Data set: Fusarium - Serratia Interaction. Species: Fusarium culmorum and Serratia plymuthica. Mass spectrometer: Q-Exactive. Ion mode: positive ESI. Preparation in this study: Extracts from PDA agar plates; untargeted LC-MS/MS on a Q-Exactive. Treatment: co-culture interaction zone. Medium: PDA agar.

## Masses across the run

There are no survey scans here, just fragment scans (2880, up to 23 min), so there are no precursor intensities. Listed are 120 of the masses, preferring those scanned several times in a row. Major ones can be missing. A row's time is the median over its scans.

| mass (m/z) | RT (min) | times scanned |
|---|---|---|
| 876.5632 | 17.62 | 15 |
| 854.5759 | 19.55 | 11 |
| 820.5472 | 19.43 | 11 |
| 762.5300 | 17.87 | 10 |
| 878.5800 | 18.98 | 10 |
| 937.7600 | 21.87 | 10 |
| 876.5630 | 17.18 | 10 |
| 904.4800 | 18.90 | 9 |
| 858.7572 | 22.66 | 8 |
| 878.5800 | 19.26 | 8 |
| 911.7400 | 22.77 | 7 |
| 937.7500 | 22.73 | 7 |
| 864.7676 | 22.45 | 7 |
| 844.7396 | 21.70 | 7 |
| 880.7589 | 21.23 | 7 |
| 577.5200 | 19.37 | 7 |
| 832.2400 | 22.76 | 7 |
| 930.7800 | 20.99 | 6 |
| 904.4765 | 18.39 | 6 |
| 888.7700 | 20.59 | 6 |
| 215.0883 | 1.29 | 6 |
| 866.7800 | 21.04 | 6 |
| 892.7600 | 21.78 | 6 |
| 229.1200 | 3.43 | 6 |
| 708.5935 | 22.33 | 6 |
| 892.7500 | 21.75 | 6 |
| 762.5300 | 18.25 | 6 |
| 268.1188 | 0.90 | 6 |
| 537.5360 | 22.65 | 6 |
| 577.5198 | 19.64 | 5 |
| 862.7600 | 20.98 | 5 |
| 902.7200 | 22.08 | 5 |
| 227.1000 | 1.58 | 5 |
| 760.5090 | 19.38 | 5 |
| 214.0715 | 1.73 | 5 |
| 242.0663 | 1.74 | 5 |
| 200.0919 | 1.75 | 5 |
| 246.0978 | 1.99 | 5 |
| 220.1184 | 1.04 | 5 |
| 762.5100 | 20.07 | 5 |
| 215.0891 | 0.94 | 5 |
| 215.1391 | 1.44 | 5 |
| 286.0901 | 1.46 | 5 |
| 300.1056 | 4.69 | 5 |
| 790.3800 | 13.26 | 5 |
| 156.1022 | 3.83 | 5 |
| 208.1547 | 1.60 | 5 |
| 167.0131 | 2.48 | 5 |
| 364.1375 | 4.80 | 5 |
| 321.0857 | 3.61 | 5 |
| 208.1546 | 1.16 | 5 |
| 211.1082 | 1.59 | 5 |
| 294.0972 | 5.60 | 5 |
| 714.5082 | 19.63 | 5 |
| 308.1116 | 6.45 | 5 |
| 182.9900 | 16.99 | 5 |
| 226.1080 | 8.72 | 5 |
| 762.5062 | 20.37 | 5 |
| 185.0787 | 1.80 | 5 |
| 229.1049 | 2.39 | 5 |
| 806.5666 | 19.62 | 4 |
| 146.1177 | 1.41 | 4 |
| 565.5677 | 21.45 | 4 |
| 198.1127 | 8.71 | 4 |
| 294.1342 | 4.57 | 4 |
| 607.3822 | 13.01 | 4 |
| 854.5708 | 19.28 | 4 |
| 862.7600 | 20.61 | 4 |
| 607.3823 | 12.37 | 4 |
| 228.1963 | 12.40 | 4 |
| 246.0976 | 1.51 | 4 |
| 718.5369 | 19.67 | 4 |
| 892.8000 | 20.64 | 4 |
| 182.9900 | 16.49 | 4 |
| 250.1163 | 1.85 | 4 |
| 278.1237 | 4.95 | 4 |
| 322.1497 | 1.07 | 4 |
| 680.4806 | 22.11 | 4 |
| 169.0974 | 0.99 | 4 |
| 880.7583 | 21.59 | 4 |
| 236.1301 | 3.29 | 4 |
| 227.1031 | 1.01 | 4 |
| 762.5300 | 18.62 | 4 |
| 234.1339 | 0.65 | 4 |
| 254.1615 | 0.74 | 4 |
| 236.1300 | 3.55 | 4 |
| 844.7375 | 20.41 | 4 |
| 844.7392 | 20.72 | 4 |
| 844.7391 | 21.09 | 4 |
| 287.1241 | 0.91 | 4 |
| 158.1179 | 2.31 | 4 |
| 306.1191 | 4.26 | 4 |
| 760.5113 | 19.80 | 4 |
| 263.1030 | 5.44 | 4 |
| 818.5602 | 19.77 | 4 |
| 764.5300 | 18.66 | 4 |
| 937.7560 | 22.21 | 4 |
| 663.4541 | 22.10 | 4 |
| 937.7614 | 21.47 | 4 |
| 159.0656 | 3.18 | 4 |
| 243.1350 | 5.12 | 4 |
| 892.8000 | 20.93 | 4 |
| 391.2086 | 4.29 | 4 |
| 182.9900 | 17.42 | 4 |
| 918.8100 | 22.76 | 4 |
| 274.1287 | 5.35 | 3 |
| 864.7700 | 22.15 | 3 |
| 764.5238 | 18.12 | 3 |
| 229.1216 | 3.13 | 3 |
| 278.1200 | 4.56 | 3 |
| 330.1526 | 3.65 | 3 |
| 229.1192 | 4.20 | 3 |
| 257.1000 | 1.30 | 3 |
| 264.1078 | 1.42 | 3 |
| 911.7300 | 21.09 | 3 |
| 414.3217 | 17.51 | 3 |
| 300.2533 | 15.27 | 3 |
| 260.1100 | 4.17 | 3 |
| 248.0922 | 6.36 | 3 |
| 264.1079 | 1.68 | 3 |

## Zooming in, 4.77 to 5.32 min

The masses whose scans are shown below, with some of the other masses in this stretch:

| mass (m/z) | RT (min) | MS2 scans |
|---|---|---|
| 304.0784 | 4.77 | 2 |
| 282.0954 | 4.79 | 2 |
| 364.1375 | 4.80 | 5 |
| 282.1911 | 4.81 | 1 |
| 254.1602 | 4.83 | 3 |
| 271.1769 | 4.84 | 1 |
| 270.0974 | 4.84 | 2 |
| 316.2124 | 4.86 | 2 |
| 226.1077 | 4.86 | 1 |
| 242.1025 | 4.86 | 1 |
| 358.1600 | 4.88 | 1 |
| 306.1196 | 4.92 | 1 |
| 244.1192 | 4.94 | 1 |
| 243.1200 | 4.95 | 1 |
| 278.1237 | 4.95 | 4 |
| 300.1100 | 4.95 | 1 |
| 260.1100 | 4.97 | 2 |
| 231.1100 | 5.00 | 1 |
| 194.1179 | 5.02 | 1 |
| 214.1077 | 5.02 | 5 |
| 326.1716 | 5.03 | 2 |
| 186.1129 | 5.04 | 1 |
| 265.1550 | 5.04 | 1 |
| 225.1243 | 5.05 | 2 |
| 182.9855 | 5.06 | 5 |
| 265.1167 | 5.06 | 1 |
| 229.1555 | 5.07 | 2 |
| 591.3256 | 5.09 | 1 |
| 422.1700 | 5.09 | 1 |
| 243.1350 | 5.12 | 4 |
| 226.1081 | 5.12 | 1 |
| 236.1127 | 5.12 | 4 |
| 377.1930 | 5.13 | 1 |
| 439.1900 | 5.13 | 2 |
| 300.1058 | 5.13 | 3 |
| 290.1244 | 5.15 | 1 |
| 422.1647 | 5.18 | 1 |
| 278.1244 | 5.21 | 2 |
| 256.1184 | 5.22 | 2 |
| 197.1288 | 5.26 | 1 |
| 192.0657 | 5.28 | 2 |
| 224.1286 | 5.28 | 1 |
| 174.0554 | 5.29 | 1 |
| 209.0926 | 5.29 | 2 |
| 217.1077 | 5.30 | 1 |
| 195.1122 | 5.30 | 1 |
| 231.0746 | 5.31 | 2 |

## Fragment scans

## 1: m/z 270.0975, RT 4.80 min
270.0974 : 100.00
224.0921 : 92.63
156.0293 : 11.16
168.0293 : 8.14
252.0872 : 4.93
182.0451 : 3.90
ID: Best ion formula, uncertain: C12H16NO6+. Confidence 0.76.
Assigned peaks:
  156.0293 = C6H6NO4+
  168.0293 = C7H6NO4+
  182.0451 = C8H8NO4+ (loss of C4H8O2)
  224.0921 = C11H14NO4+ (loss of CH2O2)
  252.0872 = C12H14NO5+ (loss of H2O)
  270.0974 = precursor

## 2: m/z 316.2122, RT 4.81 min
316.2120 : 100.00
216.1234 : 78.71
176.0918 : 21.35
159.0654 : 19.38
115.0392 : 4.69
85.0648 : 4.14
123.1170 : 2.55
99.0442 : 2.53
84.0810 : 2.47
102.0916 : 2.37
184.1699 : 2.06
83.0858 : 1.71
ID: [M+H]+ of C16H29NO5; best candidate, uncertain: COC(=O)CCC(=O)OCCN1C(C)(C)CC(O)CC1(C)C. Confidence 0.66.
Assigned peaks:
  85.0648 = C5H9O+
  115.0392 = C5H7O3+
  159.0654 = C7H11O4+
  176.0918 = C7H14NO4+
  216.1234 = C10H18NO4+
  316.2120 = precursor
Candidates for C16H29NO5 [M+H]+, with the chance of each:
  COC(=O)CCC(=O)OCCN1C(C)(C)CC(O)CC1(C)C, p=0.66
  C=C(CC(=O)OC)OOCCN1C(C)(C)CC(O)CC1(C)C, p=0.06
  COC(=O)CCC(=O)OCCN1C(C)(C)CCC(O)C1(C)C, p=0.03
  not listed, p=0.25

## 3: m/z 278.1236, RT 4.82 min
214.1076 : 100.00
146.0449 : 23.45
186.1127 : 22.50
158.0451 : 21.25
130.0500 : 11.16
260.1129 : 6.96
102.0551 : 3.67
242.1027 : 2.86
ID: Ion C11H20NO7+, likely [M+H]+ of C11H19NO7; structure open. Confidence 1.00. Likely class: Carboxylic acids and derivatives.
Assigned peaks:
  130.0500 = C5H8NO3+
  146.0449 = C5H8NO4+
  158.0451 = C6H8NO4+
  186.1127 = C9H16NO3+ (loss of C2H4O4)
  214.1076 = C10H16NO4+ (loss of CH2O2 + H2O)
  260.1129 = C11H18NO6+ (loss of H2O)
Candidates for C11H19NO7 [M+H]+, with the chance of each:
  CC(C)CC(NC(C(=O)O)C(O)CC(=O)O)C(=O)O (in silico), p=0.13
  CC(C)CC(NC(CC(O)C(=O)O)C(=O)O)C(=O)O (in silico), p=0.06
  not listed, p=0.81

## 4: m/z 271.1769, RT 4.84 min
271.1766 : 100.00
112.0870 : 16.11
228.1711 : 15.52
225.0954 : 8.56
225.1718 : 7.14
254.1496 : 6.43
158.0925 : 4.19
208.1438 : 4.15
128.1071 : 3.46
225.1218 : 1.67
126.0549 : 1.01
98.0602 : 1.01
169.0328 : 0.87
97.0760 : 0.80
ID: Ion C12H23N4O3+, likely [M+H]+ of C12H22N4O3; structure open. Confidence 0.84. Likely class: Carboxylic acids and derivatives.
Assigned peaks:
  97.0760 = C5H9N2+
  98.0602 = C5H8NO+
  112.0870 = C5H10N3+
  126.0549 = C6H8NO2+
  128.1071 = C7H14NO+
  158.0925 = C6H12N3O2+
  208.1438 = C11H18N3O+ (loss of CH5NO2)
  225.1718 = C11H21N4O+ (loss of CH2O2)
  228.1711 = C11H22N3O2+ (loss of HNCO)
  254.1496 = C12H20N3O3+ (loss of NH3)
  271.1766 = precursor

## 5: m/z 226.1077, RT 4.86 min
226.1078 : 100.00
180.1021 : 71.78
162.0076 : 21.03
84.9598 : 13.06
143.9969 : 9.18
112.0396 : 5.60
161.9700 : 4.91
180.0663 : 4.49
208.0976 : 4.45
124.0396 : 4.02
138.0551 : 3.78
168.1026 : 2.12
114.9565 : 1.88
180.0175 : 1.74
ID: Ion C11H16NO4+, likely [M+H]+ of C11H15NO4; structure open. Confidence 0.83. Likely class: Carboxylic acids and derivatives.
Assigned peaks:
  112.0396 = C5H6NO2+
  124.0396 = C6H6NO2+
  138.0551 = C7H8NO2+ (loss of C4H8O2)
  180.0663 = C9H10NO3+ (loss of C2H6O)
  180.1021 = C10H14NO2+ (loss of CH2O2)
  208.0976 = C11H14NO3+ (loss of H2O)
  226.1078 = precursor
Candidates for C11H15NO4 [M+H]+, with the chance of each:
  CC(C)CC(C(=O)O)N(C=O)c1ccco1 (in silico), p=0.15
  not listed, p=0.85

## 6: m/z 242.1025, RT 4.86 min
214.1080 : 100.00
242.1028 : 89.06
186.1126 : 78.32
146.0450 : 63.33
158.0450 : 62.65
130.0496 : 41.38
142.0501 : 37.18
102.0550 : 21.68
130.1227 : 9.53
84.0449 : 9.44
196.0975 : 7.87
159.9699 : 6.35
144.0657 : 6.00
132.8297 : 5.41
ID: Composition C11H16NO5+; not identified further. Confidence 0.99. Likely class: Carboxylic acids and derivatives.
Assigned peaks:
  84.0449 = C4H6NO+
  102.0550 = C4H8NO2+
  130.0496 = C5H8NO3+
  142.0501 = C6H8NO3+
  144.0657 = C6H10NO3+ (loss of C5H6O2)
  146.0450 = C5H8NO4+ (loss of C6H8O)
  158.0450 = C6H8NO4+ (loss of C5H8O)
  186.1126 = C9H16NO3+ (loss of C2O2)
  196.0975 = C10H14NO3+ (loss of CH2O2)
  214.1080 = C10H16NO4+ (loss of CO)
  242.1028 = precursor

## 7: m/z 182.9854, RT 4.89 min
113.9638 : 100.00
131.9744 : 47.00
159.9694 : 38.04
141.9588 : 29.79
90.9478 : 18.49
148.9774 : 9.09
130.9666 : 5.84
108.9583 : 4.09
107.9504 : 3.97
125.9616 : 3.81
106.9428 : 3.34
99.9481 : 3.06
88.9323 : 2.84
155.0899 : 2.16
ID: Likely inorganic or metal-containing ion. Confidence 0.80.

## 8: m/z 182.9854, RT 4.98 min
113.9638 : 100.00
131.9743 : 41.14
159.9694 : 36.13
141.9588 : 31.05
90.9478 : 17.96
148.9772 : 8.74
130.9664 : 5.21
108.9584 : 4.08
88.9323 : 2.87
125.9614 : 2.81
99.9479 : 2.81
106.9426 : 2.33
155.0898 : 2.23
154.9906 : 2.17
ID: Likely inorganic or metal-containing ion. Confidence 0.80.

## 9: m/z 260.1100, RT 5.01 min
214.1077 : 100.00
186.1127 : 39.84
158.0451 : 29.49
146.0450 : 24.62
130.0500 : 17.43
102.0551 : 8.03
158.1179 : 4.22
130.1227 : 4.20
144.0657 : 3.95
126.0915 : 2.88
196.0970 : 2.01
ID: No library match. Formula: undetermined. Small ions: 102.0551 C4H8NO2+.

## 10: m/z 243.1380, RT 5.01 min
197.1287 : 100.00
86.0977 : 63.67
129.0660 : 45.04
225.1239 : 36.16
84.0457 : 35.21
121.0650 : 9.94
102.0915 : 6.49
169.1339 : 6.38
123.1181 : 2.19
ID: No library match. Formula: undetermined. Small ions: 86.0977 C5H12N+. Possible markers: 86.0977 (leucine or isoleucine immonium).

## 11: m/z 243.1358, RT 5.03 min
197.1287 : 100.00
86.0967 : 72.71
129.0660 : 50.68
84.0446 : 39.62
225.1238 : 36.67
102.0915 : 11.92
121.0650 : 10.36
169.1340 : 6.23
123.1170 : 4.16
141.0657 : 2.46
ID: Ion C11H19N2O4+, likely [M+H]+ of C11H18N2O4; structure open. Confidence 0.84. Likely class: Carboxylic acids and derivatives.
Assigned peaks:
  84.0446 = C4H6NO+
  86.0967 = C5H12N+
  102.0915 = C5H12NO+
  121.0650 = C8H9O+
  123.1170 = C9H15+
  129.0660 = C5H9N2O2+
  169.1340 = C9H17N2O+ (loss of C2H2O3)
  197.1287 = C10H17N2O2+ (loss of CH2O2)
  225.1238 = C11H17N2O3+ (loss of H2O)
Candidates for C11H18N2O4 [M+H]+, with the chance of each:
  3-(5-butan-2-yl-3,6-dioxopiperazin-2-yl)propanoic acid, CCC(C)C1NC(=O)C(CCC(=O)O)NC1=O, p=0.07
  PyroglutamylIsoleucine, CCC(C)C(NC(=O)C1CCC(=O)N1)C(=O)O, p=0.06
  Pyroglutamylleucine, CC(C)CC(NC(=O)C1CCC(=O)N1)C(=O)O, p=0.05
  not listed, p=0.82

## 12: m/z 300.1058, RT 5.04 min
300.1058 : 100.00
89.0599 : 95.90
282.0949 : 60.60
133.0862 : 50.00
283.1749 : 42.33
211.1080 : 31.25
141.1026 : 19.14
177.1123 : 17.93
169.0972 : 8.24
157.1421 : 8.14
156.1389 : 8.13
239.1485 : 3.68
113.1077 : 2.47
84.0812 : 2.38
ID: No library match. Tentative formulas, best first: C11H19NNaO7+ 0.65. If right, neutral C11H19NO7, [M+Na]+. Assuming C11H19NNaO7+: fragment formulas: 282.0949 C11H17NNaO6+, 177.1123 C8H17O4+, 133.0862 C6H13O3+, 89.0599 C4H9O2+. Precursor loses H2O to 282.0949.

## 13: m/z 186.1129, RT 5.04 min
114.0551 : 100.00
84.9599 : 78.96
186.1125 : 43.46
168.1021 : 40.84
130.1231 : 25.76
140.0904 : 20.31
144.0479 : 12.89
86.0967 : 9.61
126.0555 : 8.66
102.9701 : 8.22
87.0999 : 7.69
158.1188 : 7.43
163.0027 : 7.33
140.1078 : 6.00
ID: Ion C9H16NO3+, likely [M+H]+ of C9H15NO3; structure open. Confidence 0.83.
Assigned peaks:
  86.0967 = C5H12N+
  114.0551 = C5H8NO2+ (loss of C4H8O)
  126.0555 = C6H8NO2+ (loss of C3H8O)
  130.1231 = C7H16NO+ (loss of C2O2)
  140.1078 = C8H14NO+ (loss of CH2O2)
  158.1188 = C8H16NO2+ (loss of CO)
  168.1021 = C9H14NO2+ (loss of H2O)
  186.1125 = precursor

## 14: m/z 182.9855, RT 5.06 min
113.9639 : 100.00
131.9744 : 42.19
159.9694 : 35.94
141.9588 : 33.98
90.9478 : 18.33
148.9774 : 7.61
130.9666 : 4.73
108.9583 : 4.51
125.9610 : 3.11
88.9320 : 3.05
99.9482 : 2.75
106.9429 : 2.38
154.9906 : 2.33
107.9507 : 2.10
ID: Likely inorganic or metal-containing ion. Confidence 0.80.

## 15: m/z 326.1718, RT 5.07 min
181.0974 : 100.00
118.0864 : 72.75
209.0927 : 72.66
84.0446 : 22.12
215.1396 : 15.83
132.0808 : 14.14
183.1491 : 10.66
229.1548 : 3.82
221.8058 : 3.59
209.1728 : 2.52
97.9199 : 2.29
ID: Ion C15H24N3O5+, likely [M+H]+ of C15H23N3O5; structure open. Confidence 0.89.
Assigned peaks:
  84.0446 = C4H6NO+
  118.0864 = C5H12NO2+
  132.0808 = C9H10N+
  181.0974 = C9H13N2O2+
  183.1491 = C10H19N2O+
  209.0927 = C10H13N2O3+
  215.1396 = C10H19N2O3+
Candidates, with the chance of each:
  CC(C)C(NC(=O)C1CCCN1C(=O)C1CCC(=O)N1)C(=O)O as [M+H]+ (in silico), p=0.16
  Glu-Pro-Val, CC(C)C(NC(=O)C1CCCN1C(=O)C(N)CCC(=O)O)C(=O)O as [M+H-H2O]+, p=0.08
  not listed, p=0.76

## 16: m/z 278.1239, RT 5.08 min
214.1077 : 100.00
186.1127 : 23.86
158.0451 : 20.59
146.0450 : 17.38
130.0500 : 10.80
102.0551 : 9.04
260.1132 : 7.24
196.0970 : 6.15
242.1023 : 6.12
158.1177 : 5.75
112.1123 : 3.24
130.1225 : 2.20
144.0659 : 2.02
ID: Ion C11H20NO7+, likely [M+H]+ of C11H19NO7; structure open. Confidence 1.00. Likely class: Carboxylic acids and derivatives.
Assigned peaks:
  102.0551 = C4H8NO2+
  130.0500 = C5H8NO3+
  146.0450 = C5H8NO4+
  158.0451 = C6H8NO4+
  158.1177 = C8H16NO2+
  186.1127 = C9H16NO3+ (loss of C2H4O4)
  196.0970 = C10H14NO3+
  214.1077 = C10H16NO4+ (loss of CH2O2 + H2O)
  242.1023 = C11H16NO5+ (loss of 2 H2O)
  260.1132 = C11H18NO6+ (loss of H2O)
Candidates for C11H19NO7 [M+H]+, with the chance of each:
  CC(C)CC(NC(C(=O)O)C(O)CC(=O)O)C(=O)O (in silico), p=0.13
  CC(C)CC(NC(CC(O)C(=O)O)C(=O)O)C(=O)O (in silico), p=0.06
  not listed, p=0.81

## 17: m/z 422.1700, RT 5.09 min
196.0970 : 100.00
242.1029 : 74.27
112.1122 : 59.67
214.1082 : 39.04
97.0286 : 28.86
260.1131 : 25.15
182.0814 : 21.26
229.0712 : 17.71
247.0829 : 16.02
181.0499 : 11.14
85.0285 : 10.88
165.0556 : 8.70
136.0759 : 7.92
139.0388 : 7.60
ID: Composition C17H28NO11+; not identified further. Confidence 0.93.
Assigned peaks:
  85.0285 = C4H5O2+
  97.0286 = C5H5O2+
  112.1122 = C7H14N+
  136.0759 = C8H10NO+
  139.0388 = C7H7O3+
  165.0556 = C9H9O3+
  181.0499 = C9H9O4+
  182.0814 = C9H12NO3+
  196.0970 = C10H14NO3+
  214.1082 = C10H16NO4+
  229.0712 = C10H13O6+
  242.1029 = C11H16NO5+
  247.0829 = C10H15O7+
  260.1131 = C11H18NO6+

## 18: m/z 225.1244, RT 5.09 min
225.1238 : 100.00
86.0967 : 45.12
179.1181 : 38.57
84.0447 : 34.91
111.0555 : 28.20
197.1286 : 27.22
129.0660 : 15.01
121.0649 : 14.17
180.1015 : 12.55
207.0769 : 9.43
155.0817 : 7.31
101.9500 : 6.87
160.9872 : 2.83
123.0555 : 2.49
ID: Elutes with scan 11, and together they fit one molecule, C11H18N2O4, as [M+H]+ there and [M+H-H2O]+ here. So this ion is probably C11H17N2O3+.
Assigned peaks:
  84.0447 = C4H6NO+
  86.0967 = C5H12N+
  111.0555 = C5H7N2O+
  121.0649 = C8H9O+
  123.0555 = C6H7N2O+
  129.0660 = C5H9N2O2+ (loss of C6H8O)
  155.0817 = C7H11N2O2+ (loss of C4H6O)
  179.1181 = C10H15N2O+ (loss of CH2O2)
  180.1015 = C10H14NO2+ (loss of CH3NO)
  197.1286 = C10H17N2O2+ (loss of CO)
  225.1238 = precursor

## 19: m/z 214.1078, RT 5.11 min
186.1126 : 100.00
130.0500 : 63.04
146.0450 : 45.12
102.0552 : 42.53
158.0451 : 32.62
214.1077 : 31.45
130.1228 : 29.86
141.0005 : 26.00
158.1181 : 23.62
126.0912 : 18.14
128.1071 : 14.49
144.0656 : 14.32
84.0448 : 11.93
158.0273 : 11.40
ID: Composition C10H16NO4+; not identified further. Confidence 0.99.
Assigned peaks:
  84.0448 = C4H6NO+
  102.0552 = C4H8NO2+
  126.0912 = C7H12NO+ (loss of C3H4O3)
  128.1071 = C7H14NO+ (loss of C3H2O3)
  130.0500 = C5H8NO3+ (loss of C5H8O)
  130.1228 = C7H16NO+ (loss of C3O3)
  144.0656 = C6H10NO3+ (loss of C4H6O)
  146.0450 = C5H8NO4+ (loss of C5H8)
  158.0451 = C6H8NO4+ (loss of C4H8)
  158.1181 = C8H16NO2+ (loss of C2O2)
  186.1126 = C9H16NO3+ (loss of CO)
  214.1077 = precursor

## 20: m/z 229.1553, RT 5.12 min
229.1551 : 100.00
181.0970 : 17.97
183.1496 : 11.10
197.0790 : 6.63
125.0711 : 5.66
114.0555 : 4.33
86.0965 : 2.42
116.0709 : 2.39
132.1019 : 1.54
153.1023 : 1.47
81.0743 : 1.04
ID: Ion C11H21N2O3+, likely [M+H]+ of C11H20N2O3; structure open. Confidence 0.91. Likely class: Carboxylic acids and derivatives.
Assigned peaks:
  86.0965 = C5H12N+
  114.0555 = C5H8NO2+
  116.0709 = C5H10NO2+
  125.0711 = C6H9N2O+
  132.1019 = C6H14NO2+ (loss of C5H7NO)
  153.1023 = C8H13N2O+ (loss of C3H8O2)
  181.0970 = C9H13N2O2+
  183.1496 = C10H19N2O+ (loss of CH2O2)
  229.1551 = precursor

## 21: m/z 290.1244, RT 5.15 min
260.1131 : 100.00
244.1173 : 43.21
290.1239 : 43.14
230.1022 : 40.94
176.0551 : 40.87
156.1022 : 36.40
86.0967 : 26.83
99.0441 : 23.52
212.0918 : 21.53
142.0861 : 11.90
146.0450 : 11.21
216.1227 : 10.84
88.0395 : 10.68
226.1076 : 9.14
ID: Ion C12H20NO7+, likely [M+H]+ of C12H19NO7; structure open. Confidence 0.98. Likely class: Carboxylic acids and derivatives.
Assigned peaks:
  86.0967 = C5H12N+
  88.0395 = C3H6NO2+
  99.0441 = C5H7O2+
  142.0861 = C7H12NO2+
  146.0450 = C5H8NO4+
  156.1022 = C8H14NO2+
  176.0551 = C6H10NO5+
  212.0918 = C10H14NO4+ (loss of C2H6O3)
  216.1227 = C10H18NO4+ (loss of C2H2O3)
  226.1076 = C11H16NO4+ (loss of CH2O2 + H2O)
  230.1022 = C10H16NO5+ (loss of C2H4O2)
  244.1173 = C11H18NO5+ (loss of CH2O2)
  260.1131 = C11H18NO6+ (loss of CH2O)
  290.1239 = precursor

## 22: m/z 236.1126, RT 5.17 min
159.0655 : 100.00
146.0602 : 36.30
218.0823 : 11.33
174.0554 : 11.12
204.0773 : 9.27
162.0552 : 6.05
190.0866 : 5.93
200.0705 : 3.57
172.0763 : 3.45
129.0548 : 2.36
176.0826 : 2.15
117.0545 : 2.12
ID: Composition C9H18NO6+; not identified further. Confidence 1.00.
Assigned peaks:
  159.0655 = C7H11O4+ (loss of C2H7NO2)

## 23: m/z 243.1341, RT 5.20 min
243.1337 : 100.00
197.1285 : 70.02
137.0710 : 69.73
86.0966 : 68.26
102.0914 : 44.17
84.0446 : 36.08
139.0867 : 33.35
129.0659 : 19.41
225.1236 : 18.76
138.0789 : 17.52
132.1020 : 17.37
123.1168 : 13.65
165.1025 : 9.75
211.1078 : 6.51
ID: Ion C11H19N2O4+, likely [M+H]+ of C11H18N2O4; structure open. Confidence 0.85.
Assigned peaks:
  84.0446 = C4H6NO+
  86.0966 = C5H12N+
  102.0914 = C5H12NO+
  123.1168 = C9H15+
  129.0659 = C5H9N2O2+
  132.1020 = C6H14NO2+
  137.0710 = C7H9N2O+
  138.0789 = C7H10N2O+•
  139.0867 = C7H11N2O+
  165.1025 = C9H13N2O+ (loss of C2H6O3)
  197.1285 = C10H17N2O2+ (loss of CH2O2)
  211.1078 = C10H15N2O3+ (loss of CH4O)
  225.1236 = C11H17N2O3+ (loss of H2O)
  243.1337 = precursor

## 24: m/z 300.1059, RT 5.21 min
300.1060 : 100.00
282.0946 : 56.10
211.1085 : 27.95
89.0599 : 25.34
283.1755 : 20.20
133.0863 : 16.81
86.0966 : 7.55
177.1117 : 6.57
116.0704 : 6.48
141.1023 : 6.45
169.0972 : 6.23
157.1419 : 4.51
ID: Ion C11H19NNaO7+, likely [M+Na]+ of C11H19NO7; structure open. Confidence 0.92. Likely class: Carboxylic acids and derivatives. Another ion of the same compound would help confirm this.
Assigned peaks:
  86.0966 = C5H12N+
  89.0599 = C4H9O2+
  116.0704 = C5H10NO2+
  133.0863 = C6H13O3+
  177.1117 = C8H17O4+
  282.0946 = C11H17NNaO6+ (loss of H2O)
  300.1060 = precursor

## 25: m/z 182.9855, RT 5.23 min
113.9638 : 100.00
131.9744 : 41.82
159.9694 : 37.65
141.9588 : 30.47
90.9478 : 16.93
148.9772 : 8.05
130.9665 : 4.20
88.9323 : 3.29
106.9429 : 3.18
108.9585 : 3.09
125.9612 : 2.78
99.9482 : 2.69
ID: Likely inorganic or metal-containing ion. Confidence 0.80.

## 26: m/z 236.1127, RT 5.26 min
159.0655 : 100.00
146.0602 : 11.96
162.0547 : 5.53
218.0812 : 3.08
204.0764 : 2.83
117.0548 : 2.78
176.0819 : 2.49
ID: [M+NH4]+ of C9H14O6; best candidate, uncertain: triacetin, CC(=O)OCC(COC(C)=O)OC(C)=O. Confidence 0.61.
Assigned peaks:
  159.0655 = C7H11O4+ (loss of C2H7NO2)
Candidates for C9H14O6 [M+NH4]+, with the chance of each:
  triacetin, CC(=O)OCC(COC(C)=O)OC(C)=O, p=0.61
  not listed, p=0.39

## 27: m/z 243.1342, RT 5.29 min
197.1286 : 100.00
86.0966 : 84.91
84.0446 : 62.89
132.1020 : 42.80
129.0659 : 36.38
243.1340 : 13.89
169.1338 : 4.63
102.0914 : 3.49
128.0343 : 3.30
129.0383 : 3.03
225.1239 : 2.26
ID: Composition C11H19N2O4+; not identified further. Confidence 1.00. Likely class: Carboxylic acids and derivatives.
Assigned peaks:
  84.0446 = C4H6NO+
  86.0966 = C5H12N+
  129.0659 = C5H9N2O2+
  132.1020 = C6H14NO2+
  169.1338 = C9H17N2O+ (loss of C2H2O3)
  197.1286 = C10H17N2O2+ (loss of CH2O2)
  243.1340 = precursor

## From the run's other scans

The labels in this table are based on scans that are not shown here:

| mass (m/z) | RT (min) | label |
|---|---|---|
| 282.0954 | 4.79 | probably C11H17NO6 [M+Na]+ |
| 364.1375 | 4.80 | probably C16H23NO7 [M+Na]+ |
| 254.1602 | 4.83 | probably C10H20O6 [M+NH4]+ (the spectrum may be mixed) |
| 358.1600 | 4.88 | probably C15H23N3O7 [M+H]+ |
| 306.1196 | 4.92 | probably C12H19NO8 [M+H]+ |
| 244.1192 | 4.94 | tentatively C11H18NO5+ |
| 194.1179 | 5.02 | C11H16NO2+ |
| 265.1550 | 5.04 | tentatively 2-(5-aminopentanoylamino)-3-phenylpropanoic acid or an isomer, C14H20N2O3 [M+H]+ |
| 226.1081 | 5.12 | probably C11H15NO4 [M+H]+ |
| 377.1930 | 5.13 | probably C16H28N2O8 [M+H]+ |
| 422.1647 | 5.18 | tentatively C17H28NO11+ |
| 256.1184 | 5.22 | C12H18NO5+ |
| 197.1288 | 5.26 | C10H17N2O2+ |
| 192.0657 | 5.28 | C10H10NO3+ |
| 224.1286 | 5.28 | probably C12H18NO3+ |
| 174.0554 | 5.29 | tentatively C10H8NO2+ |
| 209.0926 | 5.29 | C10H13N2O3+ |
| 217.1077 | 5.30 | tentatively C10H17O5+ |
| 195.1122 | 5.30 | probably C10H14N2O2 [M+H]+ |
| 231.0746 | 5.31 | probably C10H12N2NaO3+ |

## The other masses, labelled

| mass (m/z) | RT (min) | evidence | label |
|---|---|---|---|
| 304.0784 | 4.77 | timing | probably [M+2Na-H]+ of the molecule that gives 282.0954 (C11H17NO6) |
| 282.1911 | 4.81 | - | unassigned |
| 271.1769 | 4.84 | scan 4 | probably C12H22N4O3 [M+H]+ |
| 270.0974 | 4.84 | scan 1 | tentatively C12H16NO6+ |
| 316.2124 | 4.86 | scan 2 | tentatively COC(=O)CCC(=O)OCCN1C(C)(C)CC(O)CC1(C)C, C16H29NO5 [M+H]+, usually a lab contaminant |
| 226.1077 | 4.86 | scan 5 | probably C11H15NO4 [M+H]+ |
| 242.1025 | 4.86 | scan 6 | C11H16NO5+ |
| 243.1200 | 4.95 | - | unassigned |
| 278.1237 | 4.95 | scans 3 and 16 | probably C11H19NO7 [M+H]+ |
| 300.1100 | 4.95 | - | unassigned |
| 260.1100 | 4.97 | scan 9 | unassigned |
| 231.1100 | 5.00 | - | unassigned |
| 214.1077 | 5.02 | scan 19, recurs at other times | C10H16NO4+ (perhaps background, or a peak's tail) |
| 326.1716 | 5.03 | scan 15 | probably C15H23N3O5 [M+H]+ |
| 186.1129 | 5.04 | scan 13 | probably C9H15NO3 [M+H]+ |
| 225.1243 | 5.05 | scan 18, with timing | probably [M+H-H2O]+ of the molecule that gives 243.1350 (C11H18N2O4) |
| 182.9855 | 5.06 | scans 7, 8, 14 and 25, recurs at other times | probably an inorganic or metal-containing ion (perhaps background, or a peak's tail) |
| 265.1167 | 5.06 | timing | probably [M+Na]+ of the molecule that gives 243.1350 (C11H18N2O4) |
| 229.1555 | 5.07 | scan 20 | probably C11H20N2O3 [M+H]+ |
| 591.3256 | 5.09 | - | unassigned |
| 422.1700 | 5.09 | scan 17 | C17H28NO11+ |
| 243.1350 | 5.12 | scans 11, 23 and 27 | probably C11H18N2O4 [M+H]+ |
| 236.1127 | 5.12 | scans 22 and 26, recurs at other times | tentatively triacetin, C9H14O6 [M+NH4]+ (perhaps background, or a peak's tail) |
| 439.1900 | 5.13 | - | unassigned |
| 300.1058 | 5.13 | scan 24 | probably C11H19NO7 [M+Na]+ |
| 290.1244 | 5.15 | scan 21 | probably C12H19NO7 [M+H]+ |
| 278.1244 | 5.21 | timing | probably [M+H]+ of the molecule that gives 300.1058 (C11H19NO7) |

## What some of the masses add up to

- At 4.79 min, 2 masses probably come from one molecule, C11H17NO6: 282.0954 [M+Na]+ and 304.0784 [M+2Na-H]+.
- At 5.12 min, 3 masses probably come from one molecule, C11H18N2O4: 243.1350 [M+H]+, 265.1167 [M+Na]+ and 225.1243 [M+H-H2O]+.
- At 5.13 min, 2 masses probably come from one molecule, C11H19NO7: 300.1058 [M+Na]+ and 278.1244 [M+H]+.